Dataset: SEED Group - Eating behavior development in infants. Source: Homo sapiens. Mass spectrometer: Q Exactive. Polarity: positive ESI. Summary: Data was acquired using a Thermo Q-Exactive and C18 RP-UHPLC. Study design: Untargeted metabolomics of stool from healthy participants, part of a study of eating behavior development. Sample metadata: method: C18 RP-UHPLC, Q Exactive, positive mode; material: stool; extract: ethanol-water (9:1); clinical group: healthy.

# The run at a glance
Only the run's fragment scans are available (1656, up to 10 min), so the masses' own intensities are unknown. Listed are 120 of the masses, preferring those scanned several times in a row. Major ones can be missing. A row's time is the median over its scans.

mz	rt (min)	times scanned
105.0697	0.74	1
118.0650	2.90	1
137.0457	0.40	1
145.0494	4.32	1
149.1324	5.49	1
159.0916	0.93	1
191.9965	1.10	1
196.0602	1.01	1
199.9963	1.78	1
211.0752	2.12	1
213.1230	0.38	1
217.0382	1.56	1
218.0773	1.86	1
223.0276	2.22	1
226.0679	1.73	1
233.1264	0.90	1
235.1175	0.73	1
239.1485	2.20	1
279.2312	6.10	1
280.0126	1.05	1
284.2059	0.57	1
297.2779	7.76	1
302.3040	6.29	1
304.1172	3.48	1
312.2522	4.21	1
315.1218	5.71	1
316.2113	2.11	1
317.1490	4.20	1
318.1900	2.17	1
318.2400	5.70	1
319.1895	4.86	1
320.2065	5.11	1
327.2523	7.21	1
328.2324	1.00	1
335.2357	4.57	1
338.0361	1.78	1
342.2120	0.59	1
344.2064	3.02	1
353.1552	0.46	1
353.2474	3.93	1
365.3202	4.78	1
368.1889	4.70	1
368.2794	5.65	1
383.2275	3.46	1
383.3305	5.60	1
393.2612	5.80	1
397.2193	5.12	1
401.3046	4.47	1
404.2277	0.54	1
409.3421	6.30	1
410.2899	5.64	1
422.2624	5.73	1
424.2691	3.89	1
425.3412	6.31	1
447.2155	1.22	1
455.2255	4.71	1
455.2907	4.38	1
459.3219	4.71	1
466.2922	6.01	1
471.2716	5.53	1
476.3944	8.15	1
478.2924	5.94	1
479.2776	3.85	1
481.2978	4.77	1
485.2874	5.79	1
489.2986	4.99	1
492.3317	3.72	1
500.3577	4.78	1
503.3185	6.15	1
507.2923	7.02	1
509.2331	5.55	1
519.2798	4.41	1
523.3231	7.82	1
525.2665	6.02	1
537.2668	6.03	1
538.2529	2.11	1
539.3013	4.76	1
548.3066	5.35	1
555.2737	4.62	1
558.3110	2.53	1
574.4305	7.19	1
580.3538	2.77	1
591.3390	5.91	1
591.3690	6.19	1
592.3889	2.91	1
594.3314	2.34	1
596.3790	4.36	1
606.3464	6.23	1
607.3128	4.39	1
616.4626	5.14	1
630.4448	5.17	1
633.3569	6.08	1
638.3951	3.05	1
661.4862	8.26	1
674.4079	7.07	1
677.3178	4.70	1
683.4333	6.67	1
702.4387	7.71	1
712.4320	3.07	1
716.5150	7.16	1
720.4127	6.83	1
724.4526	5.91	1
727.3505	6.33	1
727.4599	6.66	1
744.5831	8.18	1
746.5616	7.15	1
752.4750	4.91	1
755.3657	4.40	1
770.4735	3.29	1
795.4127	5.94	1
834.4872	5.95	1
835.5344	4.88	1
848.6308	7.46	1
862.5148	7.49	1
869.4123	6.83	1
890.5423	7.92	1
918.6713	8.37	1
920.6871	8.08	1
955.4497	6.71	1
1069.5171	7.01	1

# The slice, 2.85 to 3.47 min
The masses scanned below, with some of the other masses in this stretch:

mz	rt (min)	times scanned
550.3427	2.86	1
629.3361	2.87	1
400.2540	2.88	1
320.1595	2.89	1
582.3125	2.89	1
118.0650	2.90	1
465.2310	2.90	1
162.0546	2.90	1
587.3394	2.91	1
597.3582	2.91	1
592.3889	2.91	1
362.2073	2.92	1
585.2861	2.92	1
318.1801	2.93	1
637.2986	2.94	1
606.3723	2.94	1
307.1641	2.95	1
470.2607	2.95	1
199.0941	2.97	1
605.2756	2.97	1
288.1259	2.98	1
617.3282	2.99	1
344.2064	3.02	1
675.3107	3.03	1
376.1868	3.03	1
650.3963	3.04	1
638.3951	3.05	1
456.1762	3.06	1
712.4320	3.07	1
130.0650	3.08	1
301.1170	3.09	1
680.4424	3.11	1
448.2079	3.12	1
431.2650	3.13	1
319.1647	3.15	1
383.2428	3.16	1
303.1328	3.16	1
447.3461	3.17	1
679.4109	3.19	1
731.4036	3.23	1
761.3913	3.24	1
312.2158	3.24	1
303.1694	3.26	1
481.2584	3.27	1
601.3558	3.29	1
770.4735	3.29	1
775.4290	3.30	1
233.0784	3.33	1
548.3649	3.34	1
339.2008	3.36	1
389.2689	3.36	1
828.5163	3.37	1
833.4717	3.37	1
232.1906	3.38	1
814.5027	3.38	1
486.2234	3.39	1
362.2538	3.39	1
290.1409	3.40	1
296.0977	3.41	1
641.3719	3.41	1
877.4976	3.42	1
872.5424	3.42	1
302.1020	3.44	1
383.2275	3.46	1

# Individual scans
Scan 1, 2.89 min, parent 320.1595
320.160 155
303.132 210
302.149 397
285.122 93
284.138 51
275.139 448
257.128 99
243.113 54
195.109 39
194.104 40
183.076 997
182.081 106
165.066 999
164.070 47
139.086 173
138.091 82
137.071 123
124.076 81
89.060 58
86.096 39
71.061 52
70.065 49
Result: Ion C16H22N3O4+, likely [M+H]+ of C16H21N3O4; structure open. Estimated probability 0.84.
Assigned peaks:
- 320.160 = C16H22N3O4+ (precursor)
- 302.149 = C16H20N3O3+ loss of H2O
- 284.138 = C16H18N3O2+ loss of 2 H2O
- 275.139 = C15H19N2O3+ loss of CH3NO
- 257.128 = C15H17N2O2+ loss of CH5NO2
- 243.113 = C14H15N2O2+ loss of C2H7NO2
- 183.076 = C8H11N2O3+
- 182.081 = C9H12NO3+
- 165.066 = C8H9N2O2+
- 164.070 = C9H10NO2+
- 139.086 = C7H11N2O+
- 138.091 = C8H12NO+
- 137.071 = C7H9N2O+
- 124.076 = C7H10NO+
- 71.061 = C3H7N2+
- 70.065 = C4H8N+

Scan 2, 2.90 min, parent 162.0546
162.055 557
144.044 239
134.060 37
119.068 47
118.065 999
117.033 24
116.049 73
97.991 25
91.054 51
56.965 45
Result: Level 2: Indole-3-carboxylic acid | C9H7NO2 | [M+H]+ | O=C(O)c1c[nH]c2ccccc12 Isomers are not excluded.
Assigned peaks:
- 162.055 = C9H8NO2+ (precursor)
- 144.044 = C9H6NO+ loss of H2O
- 134.060 = C8H8NO+ loss of CO
- 118.065 = C8H8N+ loss of CO2
- 117.033 = C8H5O+ loss of CH3NO
- 116.049 = C8H6N+ loss of CH2O2
- 91.054 = C7H7+ loss of C2HNO2

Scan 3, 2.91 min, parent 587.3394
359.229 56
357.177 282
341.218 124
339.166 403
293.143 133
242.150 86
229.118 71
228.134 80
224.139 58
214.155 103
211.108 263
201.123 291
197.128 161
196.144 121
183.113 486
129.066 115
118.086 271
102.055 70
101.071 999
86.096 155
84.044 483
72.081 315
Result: Ion C26H47N6O9+, likely [M+H]+ of C26H46N6O9; structure open. Estimated probability 0.96. Class: Carboxylic acids and derivatives.
Assigned peaks:
- 359.229 = C16H31N4O5+
- 357.177 = C15H25N4O6+
- 242.150 = C11H20N3O3+
- 229.118 = C10H17N2O4+
- 228.134 = C10H18N3O3+
- 224.139 = C11H18N3O2+
- 214.155 = C10H20N3O2+
- 211.108 = C10H15N2O3+
- 201.123 = C9H17N2O3+
- 197.128 = C10H17N2O2+
- 196.144 = C10H18N3O+
- 183.113 = C9H15N2O2+
- 129.066 = C5H9N2O2+
- 118.086 = C5H12NO2+
- 102.055 = C4H8NO2+
- 101.071 = C4H9N2O+
- 86.096 = C5H12N+
- 84.044 = C4H6NO+
- 72.081 = C4H10N+

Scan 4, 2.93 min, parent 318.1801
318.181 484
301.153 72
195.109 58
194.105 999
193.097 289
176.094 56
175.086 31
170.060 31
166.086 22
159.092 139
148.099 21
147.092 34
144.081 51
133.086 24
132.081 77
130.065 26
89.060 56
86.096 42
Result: Ion formula probably C17H24N3O3+. Estimated probability 0.82.
Assigned peaks:
- 318.181 = C17H24N3O3+ (precursor)
- 301.153 = C17H21N2O3+ loss of NH3
- 194.105 = C10H14N2O2+•
- 193.097 = C10H13N2O2+
- 159.092 = C10H11N2+
- 144.081 = C10H10N+
- 132.081 = C9H10N+
- 86.096 = C5H12N+

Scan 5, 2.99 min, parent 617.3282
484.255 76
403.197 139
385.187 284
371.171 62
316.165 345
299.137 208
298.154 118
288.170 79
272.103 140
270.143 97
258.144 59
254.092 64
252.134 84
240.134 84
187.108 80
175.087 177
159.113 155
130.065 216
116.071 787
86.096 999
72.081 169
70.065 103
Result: Ion C30H45N6O8+, likely [M+H]+ of C30H44N6O8; structure open. Estimated probability 0.93. Class: Carboxylic acids and derivatives.
Assigned peaks:
- 484.255 = C25H34N5O5+
- 403.197 = C20H27N4O5+
- 316.165 = C17H22N3O3+
- 298.154 = C17H20N3O2+
- 288.170 = C16H22N3O2+
- 272.103 = C14H14N3O3+
- 258.144 = C11H20N3O4+
- 254.092 = C14H12N3O2+
- 252.134 = C12H18N3O3+
- 240.134 = C11H18N3O3+
- 187.108 = C8H15N2O3+
- 175.087 = C10H11N2O+
- 159.113 = C7H15N2O2+
- 130.065 = C9H8N+
- 116.071 = C5H10NO2+
- 86.096 = C5H12N+
- 72.081 = C4H10N+
- 70.065 = C4H8N+

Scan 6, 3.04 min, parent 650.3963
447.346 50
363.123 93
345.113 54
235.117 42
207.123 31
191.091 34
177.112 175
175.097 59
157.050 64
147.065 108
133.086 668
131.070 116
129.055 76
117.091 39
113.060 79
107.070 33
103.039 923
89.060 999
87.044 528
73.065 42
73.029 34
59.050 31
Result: Ion C28H60NO15+, likely [M+NH4]+ of C28H56O15; structure open. Estimated probability 0.98. Class: Carboxylic acids and derivatives.
Assigned peaks:
- 235.117 = C10H19O6+
- 177.112 = C8H17O4+
- 175.097 = C8H15O4+
- 157.050 = C7H9O4+
- 147.065 = C6H11O4+
- 131.070 = C6H11O3+
- 129.055 = C6H9O3+
- 113.060 = C6H9O2+
- 103.039 = C4H7O3+
- 89.060 = C4H9O2+
- 87.044 = C4H7O2+
- 73.065 = C4H9O+
Chance of each structure for C28H56O15 [M+NH4]+:
- 6% CCOC(=O)COCCOCCOCCOCCOCCOCCOCCOCCOCCOCCOCCOCCO (in silico)
- 4% COC(=O)CCOCCOCCOCCOCCOCCOCCOCCOCCOCCOCCOCCOCCO
- 90% not listed

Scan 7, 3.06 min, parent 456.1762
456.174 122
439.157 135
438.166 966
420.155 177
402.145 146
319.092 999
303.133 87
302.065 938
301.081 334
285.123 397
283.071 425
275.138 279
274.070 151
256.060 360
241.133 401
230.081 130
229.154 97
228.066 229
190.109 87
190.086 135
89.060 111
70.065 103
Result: Ion C23H26N3O7+, likely [M+H]+ of C23H25N3O7; structure open. Estimated probability 0.79.
Assigned peaks:
- 456.174 = C23H26N3O7+ (precursor)
- 438.166 = C23H24N3O6+ loss of H2O
- 420.155 = C23H22N3O5+ loss of 2 H2O
- 402.145 = C23H20N3O4+ loss of 3 H2O
- 319.092 = C15H15N2O6+
- 303.133 = C16H19N2O4+
- 302.065 = C15H12NO6+
- 301.081 = C15H13N2O5+
- 285.123 = C16H17N2O3+
- 283.071 = C15H11N2O4+
- 275.138 = C15H19N2O3+
- 274.070 = C14H12NO5+
- 256.060 = C14H10NO4+
- 241.133 = C15H17N2O+
- 230.081 = C13H12NO3+
- 228.066 = C13H10NO3+
- 190.086 = C11H12NO2+
- 89.060 = C4H9O2+
- 70.065 = C4H8N+
Chance of each structure for C23H25N3O7 [M+H]+:
- 20% CN(C)c1ccc(O)c2c(O)c3c(cc12)CC1C(N(C)C)C(=O)C(C(N)=O)=C(O)C1(O)C3=O
- 80% not listed

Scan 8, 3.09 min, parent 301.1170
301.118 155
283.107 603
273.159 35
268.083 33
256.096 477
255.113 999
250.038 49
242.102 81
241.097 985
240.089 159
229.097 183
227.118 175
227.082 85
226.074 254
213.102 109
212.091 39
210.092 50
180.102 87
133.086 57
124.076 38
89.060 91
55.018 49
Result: Ion formula C16H17N2O4+; adduct and structure open. Estimated probability 1.00.
Assigned peaks:
- 301.118 = C16H17N2O4+ (precursor)
- 283.107 = C16H15N2O3+ loss of H2O
- 256.096 = C15H14NO3+ loss of CH3NO
- 255.113 = C15H15N2O2+ loss of CH2O2
- 241.097 = C14H13N2O2+ loss of C2H4O2
- 240.089 = C14H12N2O2+•
- 229.097 = C13H13N2O2+ loss of C3H4O2
- 227.118 = C14H15N2O+ loss of C2H2O3
- 227.082 = C13H11N2O2+ loss of C3H6O2
- 226.074 = C13H10N2O2+•
- 213.102 = C13H13N2O+ loss of C3H4O3
- 210.092 = C14H12NO+ loss of C2H5NO3
- 180.102 = C10H14NO2+
- 55.018 = C3H3O+
Chance of each structure for C16H16N2O4 [M+H]+:
- 8% C=CC1=C(C)C(=CC2=NC(=O)C(CCC(=O)O)=C2C)NC1=O
- 6% C=CC1=C(C)C(=O)NC1=CC1=C(C)C(=CCC(=O)O)C(=O)N1 (in silico)
- 3% CCc1cc(=O)n(C)c2c1C(=O)C1=C(NC(O)C=C1C)C2=O
- 83% not listed

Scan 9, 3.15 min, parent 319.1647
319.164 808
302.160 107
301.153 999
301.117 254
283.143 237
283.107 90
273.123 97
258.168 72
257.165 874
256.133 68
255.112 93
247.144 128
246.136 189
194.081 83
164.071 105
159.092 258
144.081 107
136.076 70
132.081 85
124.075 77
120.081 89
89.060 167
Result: Ion formula C17H23N2O4+; adduct and structure open. Estimated probability 0.97.
Assigned peaks:
- 319.164 = C17H23N2O4+ (precursor)
- 301.153 = C17H21N2O3+ loss of H2O
- 283.143 = C17H19N2O2+ loss of 2 H2O
- 273.123 = C15H17N2O3+ loss of C2H6O
- 257.165 = C16H21N2O+ loss of CH2O3
- 256.133 = C16H18NO2+ loss of CH5NO2
- 255.112 = C15H15N2O2+
- 247.144 = C14H19N2O2+ loss of C3H4O2
- 246.136 = C14H18N2O2+•
- 194.081 = C10H12NO3+
- 164.071 = C9H10NO2+
- 159.092 = C10H11N2+
- 144.081 = C10H10N+
- 136.076 = C8H10NO+
- 132.081 = C9H10N+
- 124.075 = C7H10NO+
- 120.081 = C8H10N+

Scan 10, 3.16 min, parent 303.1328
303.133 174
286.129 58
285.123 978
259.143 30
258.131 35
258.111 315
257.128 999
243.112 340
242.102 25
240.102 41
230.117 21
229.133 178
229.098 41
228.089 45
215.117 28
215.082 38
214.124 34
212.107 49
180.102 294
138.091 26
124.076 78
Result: Ion C16H19N2O4+, likely [M+H]+ of C16H18N2O4; structure open. Estimated probability 0.94.
Assigned peaks:
- 303.133 = C16H19N2O4+ (precursor)
- 285.123 = C16H17N2O3+ loss of H2O
- 257.128 = C15H17N2O2+ loss of CH2O2
- 243.112 = C14H15N2O2+ loss of C2H4O2
- 240.102 = C15H14NO2+ loss of CH5NO2
- 229.133 = C14H17N2O+ loss of C2H2O3
- 212.107 = C14H14NO+ loss of C2H5NO3
- 180.102 = C10H14NO2+
- 124.076 = C7H10NO+
Chance of each structure for C16H18N2O4 [M+H]+:
- 25% C=CC1=C(C)C(=CC2=C(C)C(CCC(=O)O)C(=O)N2)NC1=O
- 25% C=CC1=C(C)C(=O)NC1=CC1=C(C)C(CCC(=O)O)C(=O)N1
- 50% not listed

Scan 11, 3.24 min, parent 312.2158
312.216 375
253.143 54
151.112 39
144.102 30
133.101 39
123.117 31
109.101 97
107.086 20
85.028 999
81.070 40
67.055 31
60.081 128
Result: CAR 10:2, C17H29NO4, [M+H]+; acylcarnitine by its class-specific fragments. Double-bond position and branching are not determined.
Assigned peaks:
- 312.216 = C17H30NO4+ (precursor)
- 253.143 = C14H21O4+ loss of C3H9N
- 109.101 = C8H13+
- 85.028 = C4H5O2+
- 81.070 = C6H9+
- 60.081 = C3H10N+

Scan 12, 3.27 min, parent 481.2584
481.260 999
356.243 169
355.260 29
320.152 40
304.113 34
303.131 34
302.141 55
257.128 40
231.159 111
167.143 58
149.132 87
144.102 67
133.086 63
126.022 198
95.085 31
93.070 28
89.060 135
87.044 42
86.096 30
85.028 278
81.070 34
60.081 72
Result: Ion C21H41N2O8S+, likely [M+H]+ of C21H40N2O8S; structure open. Estimated probability 0.94. Class: Fatty Acyls.
Assigned peaks:
- 481.260 = C21H41N2O8S+ (precursor)
- 356.243 = C19H34NO5+
- 355.260 = C19H35N2O4+
- 320.152 = C14H26NO5S+
- 303.131 = C13H21NO7+•
- 302.141 = C14H24NO4S+
- 257.128 = C15H17N2O2+
- 231.159 = C12H23O4+
- 167.143 = C11H19O+
- 149.132 = C11H17+
- 144.102 = C7H14NO2+
- 126.022 = C2H8NO3S+
- 95.085 = C7H11+
- 93.070 = C7H9+
- 89.060 = C4H9O2+
- 87.044 = C4H7O2+
- 86.096 = C5H12N+
- 85.028 = C4H5O2+
- 81.070 = C6H9+
- 60.081 = C3H10N+
Chance of each structure for C21H40N2O8S [M+H]+:
- 22% C[N+](C)(C)CC(CC(=O)[O-])OC(=O)CCCCCCCCCCC(=O)NCCS(=O)(=O)O (in silico)
- 78% not listed

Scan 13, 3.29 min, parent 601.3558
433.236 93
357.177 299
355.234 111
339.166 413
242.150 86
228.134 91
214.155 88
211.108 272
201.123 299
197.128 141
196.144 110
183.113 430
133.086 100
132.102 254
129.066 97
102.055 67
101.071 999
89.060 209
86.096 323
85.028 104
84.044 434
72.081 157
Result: Ion C27H49N6O9+, likely [M+H]+ of C27H48N6O9; structure open. Estimated probability 0.98.
Assigned peaks:
- 357.177 = C15H25N4O6+
- 355.234 = C17H31N4O4+
- 339.166 = C15H23N4O5+
- 242.150 = C11H20N3O3+
- 228.134 = C10H18N3O3+
- 214.155 = C10H20N3O2+
- 211.108 = C10H15N2O3+
- 201.123 = C9H17N2O3+
- 197.128 = C10H17N2O2+
- 196.144 = C10H18N3O+
- 183.113 = C9H15N2O2+
- 132.102 = C6H14NO2+
- 129.066 = C5H9N2O2+
- 102.055 = C4H8NO2+
- 101.071 = C4H9N2O+
- 89.060 = C4H9O2+
- 86.096 = C5H12N+
- 85.028 = C4H5O2+
- 84.044 = C4H6NO+
- 72.081 = C4H10N+

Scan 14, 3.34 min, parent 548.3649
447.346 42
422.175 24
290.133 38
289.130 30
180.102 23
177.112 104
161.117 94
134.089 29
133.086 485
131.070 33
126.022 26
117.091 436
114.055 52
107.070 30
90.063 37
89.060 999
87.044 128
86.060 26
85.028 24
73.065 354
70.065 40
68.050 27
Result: Ion C24H54NO12+, likely [M+NH4]+ of C24H50O12; structure open. Estimated probability 0.97. Class: Organooxygen compounds.
Assigned peaks:
- 177.112 = C8H17O4+
- 161.117 = C8H17O3+
- 117.091 = C6H13O2+
- 89.060 = C4H9O2+
- 87.044 = C4H7O2+
- 73.065 = C4H9O+
Chance of each structure for C24H50O12 [M+NH4]+:
- 20% CCOCCOCCOCCOCCOCCOCCOCCOCCOCCOCCOCCO (in silico)
- 3% CCC(O)COCCOCCOCCOCCOCCOCCOCCOCCOCCOCCO
- 77% not listed

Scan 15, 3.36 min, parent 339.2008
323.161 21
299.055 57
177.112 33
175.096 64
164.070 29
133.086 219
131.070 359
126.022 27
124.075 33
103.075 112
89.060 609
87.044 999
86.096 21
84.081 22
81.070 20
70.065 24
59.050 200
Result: Ion C15H31O8+, likely [M+H]+ of C15H30O8; structure open. Estimated probability 0.91.
Assigned peaks:
- 175.096 = C8H15O4+
- 131.070 = C6H11O3+
- 103.075 = C5H11O2+
- 89.060 = C4H9O2+
- 87.044 = C4H7O2+
- 59.050 = C3H7O+
Chance of each structure for C15H30O8 [M+H]+:
- 32% COCCOCCOCCOCCOCCOCCC(=O)OC
- 68% not listed

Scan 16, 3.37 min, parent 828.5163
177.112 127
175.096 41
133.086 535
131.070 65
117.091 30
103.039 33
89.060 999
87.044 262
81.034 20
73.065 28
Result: [M+NH4]+ of C36H74O19, probably OCCOCCOCCOCCOCCOCCOCCOCCOCCOCCOCCOCCOCCOCCOCCOCCOCCOCCO. Estimated probability 0.70. Class: Organooxygen compounds.
Assigned peaks:
- 177.112 = C8H17O4+ from *CCOCCOCCOCCO
- 175.096 = C8H15O4+
- 131.070 = C6H11O3+
- 89.060 = C4H9O2+ from *CCOCCO
- 87.044 = C4H7O2+
Chance of each structure for C36H74O19 [M+NH4]+:
- 70% OCCOCCOCCOCCOCCOCCOCCOCCOCCOCCOCCOCCOCCOCCOCCOCCOCCOCCO
- 30% not listed

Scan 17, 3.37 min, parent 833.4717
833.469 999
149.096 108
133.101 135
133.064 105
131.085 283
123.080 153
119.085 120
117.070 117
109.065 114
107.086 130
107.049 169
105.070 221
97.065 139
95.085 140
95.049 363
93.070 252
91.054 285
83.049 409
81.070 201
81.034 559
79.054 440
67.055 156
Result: Appears at about the same time as scan 16, and together they fit one molecule, C36H74O19, as [M+NH4]+ there and [M+Na]+ here. Tentatively OCCOCCOCCOCCOCCOCCOCCOCCOCCOCCOCCOCCOCCOCCOCCOCCOCCOCCO (C36H74O19, [M+Na]+). Estimated probability 0.64. Class: Organooxygen compounds. This ion alone may not settle the call.
Assigned peaks:
- 833.469 = C36H74NaO19+ (precursor)
- 149.096 = C10H13O+
- 133.064 = C9H9O+
- 131.085 = C10H11+
- 123.080 = C8H11O+
- 119.085 = C9H11+
- 117.070 = C9H9+
- 109.065 = C7H9O+
- 107.086 = C8H11+
- 107.049 = C7H7O+
- 105.070 = C8H9+
- 97.065 = C6H9O+
- 95.085 = C7H11+
- 95.049 = C6H7O+
- 93.070 = C7H9+
- 91.054 = C7H7+
- 83.049 = C5H7O+
- 81.070 = C6H9+
- 81.034 = C5H5O+
- 79.054 = C6H7+
- 67.055 = C5H7+

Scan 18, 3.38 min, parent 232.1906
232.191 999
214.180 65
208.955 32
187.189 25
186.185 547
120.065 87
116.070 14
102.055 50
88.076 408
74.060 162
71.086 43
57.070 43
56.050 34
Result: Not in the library, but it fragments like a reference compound (CCCCCCCCNC(CO)C(=O)O) offset by +14.0157 = +CH2. Formula C12H25NO3, [M+H]+. Probably one more CH2 (methylated form or homolog); the site is not known. The formula is firmer than the structure.
Assigned peaks:
- 232.191 = C12H26NO3+ (precursor)
- 214.180 = C12H24NO2+ loss of H2O
- 186.185 = C11H24NO+ loss of CH2O2
- 120.065 = C4H10NO3+
- 116.070 = C5H10NO2+
- 102.055 = C4H8NO2+
- 88.076 = C4H10NO+
- 74.060 = C3H8NO+
- 71.086 = C5H11+
- 57.070 = C4H9+
- 56.050 = C3H6N+

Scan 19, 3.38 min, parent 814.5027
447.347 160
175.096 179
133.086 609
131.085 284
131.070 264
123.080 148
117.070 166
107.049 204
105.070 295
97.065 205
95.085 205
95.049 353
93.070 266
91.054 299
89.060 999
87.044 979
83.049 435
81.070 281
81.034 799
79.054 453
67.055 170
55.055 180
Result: Ion C35H76NO19+, likely [M+NH4]+ of C35H72O19; structure open. A better scan would help confirm this. Estimated probability 0.74.
Assigned peaks:
- 447.347 = C28H47O4+
- 175.096 = C8H15O4+
- 131.085 = C10H11+
- 131.070 = C6H11O3+
- 123.080 = C8H11O+
- 117.070 = C9H9+
- 107.049 = C7H7O+
- 105.070 = C8H9+
- 97.065 = C6H9O+
- 95.085 = C7H11+
- 95.049 = C6H7O+
- 93.070 = C7H9+
- 91.054 = C7H7+
- 89.060 = C4H9O2+
- 87.044 = C4H7O2+
- 83.049 = C5H7O+
- 81.070 = C6H9+
- 81.034 = C5H5O+
- 79.054 = C6H7+
- 67.055 = C5H7+
- 55.055 = C4H7+

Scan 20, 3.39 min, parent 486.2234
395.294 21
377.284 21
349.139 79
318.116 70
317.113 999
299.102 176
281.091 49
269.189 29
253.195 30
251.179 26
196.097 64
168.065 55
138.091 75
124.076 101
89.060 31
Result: Fragments with one fitting formula: 168.065 C8H10NO3+, 138.091 C8H12NO+, 124.076 C7H10NO+. Tentative formulas, best first: C25H32N3O7+ 0.21.

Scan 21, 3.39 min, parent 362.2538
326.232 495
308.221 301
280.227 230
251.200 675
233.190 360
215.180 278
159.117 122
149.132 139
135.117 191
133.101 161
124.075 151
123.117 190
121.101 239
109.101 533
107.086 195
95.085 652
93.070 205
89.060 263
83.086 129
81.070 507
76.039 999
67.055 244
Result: Ion C18H36NO6+, likely [M+H]+ of C18H35NO6; structure open. Estimated probability 0.98. Class: Carboxylic acids and derivatives.
Assigned peaks:
- 326.232 = C18H32NO4+ loss of 2 H2O
- 308.221 = C18H30NO3+ loss of 3 H2O
- 280.227 = C17H30NO2+
- 251.200 = C16H27O2+
- 233.190 = C16H25O+
- 215.180 = C16H23+
- 159.117 = C12H15+
- 149.132 = C11H17+
- 135.117 = C10H15+
- 124.075 = C7H10NO+
- 123.117 = C9H15+
- 121.101 = C9H13+
- 109.101 = C8H13+
- 107.086 = C8H11+
- 95.085 = C7H11+
- 93.070 = C7H9+
- 89.060 = C4H9O2+
- 83.086 = C6H11+
- 81.070 = C6H9+
- 76.039 = C2H6NO2+
- 67.055 = C5H7+
Chance of each structure for C18H35NO6 [M+H]+:
- 16% O=C(O)CNC(=O)CCCCCCCC(O)C(O)CCCCCCO (in silico)
- 84% not listed

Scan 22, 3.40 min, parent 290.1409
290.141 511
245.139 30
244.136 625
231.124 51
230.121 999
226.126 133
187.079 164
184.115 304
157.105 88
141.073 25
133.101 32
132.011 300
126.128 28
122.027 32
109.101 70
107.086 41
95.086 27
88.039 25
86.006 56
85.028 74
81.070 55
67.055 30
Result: Ion C13H24NO4S+, likely [M+H]+ of C13H23NO4S; structure open. Estimated probability 0.71. Class: Carboxylic acids and derivatives.
Assigned peaks:
- 290.141 = C13H24NO4S+ (precursor)
- 244.136 = C12H22NO2S+ loss of CH2O2
- 230.121 = C11H20NO2S+ loss of C2H4O2
- 226.126 = C12H20NOS+ loss of CH2O2 + H2O
- 187.079 = C9H15O2S+
- 184.115 = C10H18NS+
- 157.105 = C9H17S+
- 132.011 = C4H6NO2S+
- 109.101 = C8H13+
- 107.086 = C8H11+
- 86.006 = C3H4NS+
- 85.028 = C4H5O2+
- 81.070 = C6H9+

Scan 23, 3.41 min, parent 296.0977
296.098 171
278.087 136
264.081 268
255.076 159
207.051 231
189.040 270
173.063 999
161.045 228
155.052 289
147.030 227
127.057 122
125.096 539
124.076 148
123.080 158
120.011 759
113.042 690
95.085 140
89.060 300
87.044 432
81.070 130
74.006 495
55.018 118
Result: Ion C11H22NO4S2+, likely [M+H]+ of C11H21NO4S2; structure open. Estimated probability 0.99. Class: Carboxylic acids and derivatives.
Assigned peaks:
- 296.098 = C11H22NO4S2+ (precursor)
- 278.087 = C11H20NO3S2+ loss of H2O
- 207.051 = C8H15O2S2+ loss of C3H7NO2
- 189.040 = C8H13OS2+
- 173.063 = C8H13O2S+
- 161.045 = C7H13S2+
- 155.052 = C8H11OS+
- 147.030 = C6H11S2+
- 127.057 = C7H11S+
- 125.096 = C8H13O+
- 124.076 = C7H10NO+
- 123.080 = C8H11O+
- 120.011 = C3H6NO2S+
- 113.042 = C6H9S+
- 95.085 = C7H11+
- 89.060 = C4H9O2+
- 87.044 = C4H7O2+
- 81.070 = C6H9+
- 74.006 = C2H4NS+
- 55.018 = C3H3O+
Chance of each structure for C11H21NO4S2 [M+H]+:
- 15% NC(CSSCCCCCCCC(=O)O)C(=O)O (in silico)
- 85% not listed

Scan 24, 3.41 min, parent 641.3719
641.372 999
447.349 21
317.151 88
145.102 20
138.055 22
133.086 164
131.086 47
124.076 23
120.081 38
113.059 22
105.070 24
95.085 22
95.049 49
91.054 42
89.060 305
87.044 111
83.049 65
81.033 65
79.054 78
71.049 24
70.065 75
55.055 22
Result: Fragments with one fitting formula: 145.102 C11H13+, 138.055 C7H8NO2+, 131.086 C10H11+, 124.076 C7H10NO+, 120.081 C8H10N+, 113.059 C6H9O2+, 105.070 C8H9+, 95.085 C7H11+, 95.049 C6H7O+, 91.054 C7H7+, 89.060 C4H9O2+, 87.044 C4H7O2+, 83.049 C5H7O+, 81.033 C5H5O+, 79.054 C6H7+, 71.049 C4H7O+, 70.065 C4H8N+, 55.055 C4H7+. Commonly read as 89.060 (polyethylene glycol unit), 70.065 (proline immonium), though other structures fit.

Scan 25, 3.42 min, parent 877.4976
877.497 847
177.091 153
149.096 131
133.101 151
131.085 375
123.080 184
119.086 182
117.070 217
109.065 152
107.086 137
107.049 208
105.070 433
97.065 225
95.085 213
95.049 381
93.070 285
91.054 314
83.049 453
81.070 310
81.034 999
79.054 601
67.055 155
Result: Tentatively OCCOCCOCCOCCOCCOCCOCCOCCOCCOCCOCCOCCOCCOCCOCCOCCOCCOCCOCCO (C38H78O20, [M+Na]+). Estimated probability 0.68. Class: Organooxygen compounds. This ion alone may not settle the call.
Assigned peaks:
- 877.497 = C38H78NaO20+ (precursor)
- 177.091 = C11H13O2+
- 149.096 = C10H13O+
- 131.085 = C10H11+
- 123.080 = C8H11O+
- 119.086 = C9H11+
- 117.070 = C9H9+
- 109.065 = C7H9O+
- 107.086 = C8H11+
- 107.049 = C7H7O+
- 105.070 = C8H9+
- 97.065 = C6H9O+
- 95.085 = C7H11+
- 95.049 = C6H7O+
- 93.070 = C7H9+
- 91.054 = C7H7+
- 83.049 = C5H7O+
- 81.070 = C6H9+
- 81.034 = C5H5O+
- 79.054 = C6H7+
- 67.055 = C5H7+

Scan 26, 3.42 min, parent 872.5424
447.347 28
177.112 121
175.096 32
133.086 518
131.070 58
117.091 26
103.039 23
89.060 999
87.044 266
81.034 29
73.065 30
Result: Appears at about the same time as scan 25, and together they fit one molecule, C38H78O20, as [M+Na]+ there and [M+NH4]+ here. [M+NH4]+ of C38H78O20, probably OCCOCCOCCOCCOCCOCCOCCOCCOCCOCCOCCOCCOCCOCCOCCOCCOCCOCCOCCO. Estimated probability 0.73. Class: Organooxygen compounds.
Assigned peaks:
- 177.112 = C8H17O4+ from *CCOCCOCCOCCO
- 131.070 = C6H11O3+
- 89.060 = C4H9O2+ from *CCOCCO
- 87.044 = C4H7O2+
Chance of each structure for C38H78O20 [M+NH4]+:
- 73% OCCOCCOCCOCCOCCOCCOCCOCCOCCOCCOCCOCCOCCOCCOCCOCCOCCOCCOCCO
- 27% not listed

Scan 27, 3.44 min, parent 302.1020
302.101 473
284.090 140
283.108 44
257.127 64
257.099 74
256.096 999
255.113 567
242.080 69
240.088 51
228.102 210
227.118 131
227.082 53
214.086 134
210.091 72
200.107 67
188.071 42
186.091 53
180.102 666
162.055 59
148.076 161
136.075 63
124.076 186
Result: Ion formula probably C16H16NO5+.

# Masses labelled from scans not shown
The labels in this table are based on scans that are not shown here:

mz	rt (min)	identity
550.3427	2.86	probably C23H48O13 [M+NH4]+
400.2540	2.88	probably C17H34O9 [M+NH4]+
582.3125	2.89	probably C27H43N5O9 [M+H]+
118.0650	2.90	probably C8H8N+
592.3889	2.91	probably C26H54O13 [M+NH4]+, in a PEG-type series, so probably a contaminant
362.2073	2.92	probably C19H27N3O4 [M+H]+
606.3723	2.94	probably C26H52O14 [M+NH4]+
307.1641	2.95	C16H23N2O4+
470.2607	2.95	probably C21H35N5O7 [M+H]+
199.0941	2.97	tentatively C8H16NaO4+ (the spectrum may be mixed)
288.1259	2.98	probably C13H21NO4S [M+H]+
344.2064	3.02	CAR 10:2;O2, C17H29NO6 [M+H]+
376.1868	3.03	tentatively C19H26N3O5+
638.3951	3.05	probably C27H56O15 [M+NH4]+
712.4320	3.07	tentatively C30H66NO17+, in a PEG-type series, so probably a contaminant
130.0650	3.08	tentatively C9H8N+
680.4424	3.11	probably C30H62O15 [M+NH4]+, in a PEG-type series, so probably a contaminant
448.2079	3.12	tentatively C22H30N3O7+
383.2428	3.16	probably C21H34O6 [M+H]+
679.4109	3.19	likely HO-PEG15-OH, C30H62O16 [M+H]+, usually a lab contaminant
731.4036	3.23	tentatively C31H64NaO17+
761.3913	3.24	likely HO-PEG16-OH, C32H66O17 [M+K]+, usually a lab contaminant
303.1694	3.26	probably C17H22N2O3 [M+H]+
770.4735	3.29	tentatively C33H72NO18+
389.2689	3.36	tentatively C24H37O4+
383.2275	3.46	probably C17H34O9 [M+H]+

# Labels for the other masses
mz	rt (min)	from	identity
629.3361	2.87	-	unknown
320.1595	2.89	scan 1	probably C16H21N3O4 [M+H]+
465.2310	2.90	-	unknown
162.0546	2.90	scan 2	putatively Indole-3-carboxylic acid, C9H7NO2 [M+H]+
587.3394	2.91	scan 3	probably C26H46N6O9 [M+H]+
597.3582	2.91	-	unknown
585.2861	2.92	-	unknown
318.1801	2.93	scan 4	tentatively C17H24N3O3+
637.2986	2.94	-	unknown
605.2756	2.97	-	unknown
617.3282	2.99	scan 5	probably C30H44N6O8 [M+H]+
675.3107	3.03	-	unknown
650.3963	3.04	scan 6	probably C28H56O15 [M+NH4]+
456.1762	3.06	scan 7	probably C23H25N3O7 [M+H]+
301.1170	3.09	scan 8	C16H17N2O4+
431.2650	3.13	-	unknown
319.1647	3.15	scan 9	C17H23N2O4+
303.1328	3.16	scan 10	probably C16H18N2O4 [M+H]+
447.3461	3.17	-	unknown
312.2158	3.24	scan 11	CAR 10:2, C17H29NO4 [M+H]+
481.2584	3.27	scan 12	probably C21H40N2O8S [M+H]+
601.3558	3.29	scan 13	probably C27H48N6O9 [M+H]+
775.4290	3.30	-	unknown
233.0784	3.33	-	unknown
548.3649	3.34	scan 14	probably C24H50O12 [M+NH4]+
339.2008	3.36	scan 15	probably C15H30O8 [M+H]+
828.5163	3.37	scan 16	likely OCCOCCOCCOCCOCCOCCOCCOCCOCCOCCOCCOCCOCCOCCOCCOCCOCCOCCO, C36H74O19 [M+NH4]+, usually a lab contaminant
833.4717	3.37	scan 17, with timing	probably [M+Na]+ of the molecule that gives 828.5163 (C36H74O19), usually a lab contaminant
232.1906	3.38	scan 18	probably C12H25NO3 [M+H]+
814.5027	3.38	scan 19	probably C35H72O19 [M+NH4]+
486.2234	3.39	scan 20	unknown
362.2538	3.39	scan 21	probably C18H35NO6 [M+H]+
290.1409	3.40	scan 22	probably C13H23NO4S [M+H]+
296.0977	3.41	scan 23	probably C11H21NO4S2 [M+H]+
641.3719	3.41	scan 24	unknown
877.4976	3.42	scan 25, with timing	probably [M+Na]+ of the molecule that gives 872.5424 (C38H78O20), usually a lab contaminant
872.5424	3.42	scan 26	likely OCCOCCOCCOCCOCCOCCOCCOCCOCCOCCOCCOCCOCCOCCOCCOCCOCCOCCOCCO, C38H78O20 [M+NH4]+, usually a lab contaminant
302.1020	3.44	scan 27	tentatively C16H16NO5+

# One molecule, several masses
- At 3.37 min, 2 masses probably come from one molecule, likely OCCOCCOCCOCCOCCOCCOCCOCCOCCOCCOCCOCCOCCOCCOCCOCCOCCOCCO (C36H74O19), usually a lab contaminant: 828.5163 [M+NH4]+ and 833.4717 [M+Na]+.
- At 3.42 min, 2 masses probably come from one molecule, likely OCCOCCOCCOCCOCCOCCOCCOCCOCCOCCOCCOCCOCCOCCOCCOCCOCCOCCOCCO (C38H78O20), usually a lab contaminant: 872.5424 [M+NH4]+ and 877.4976 [M+Na]+.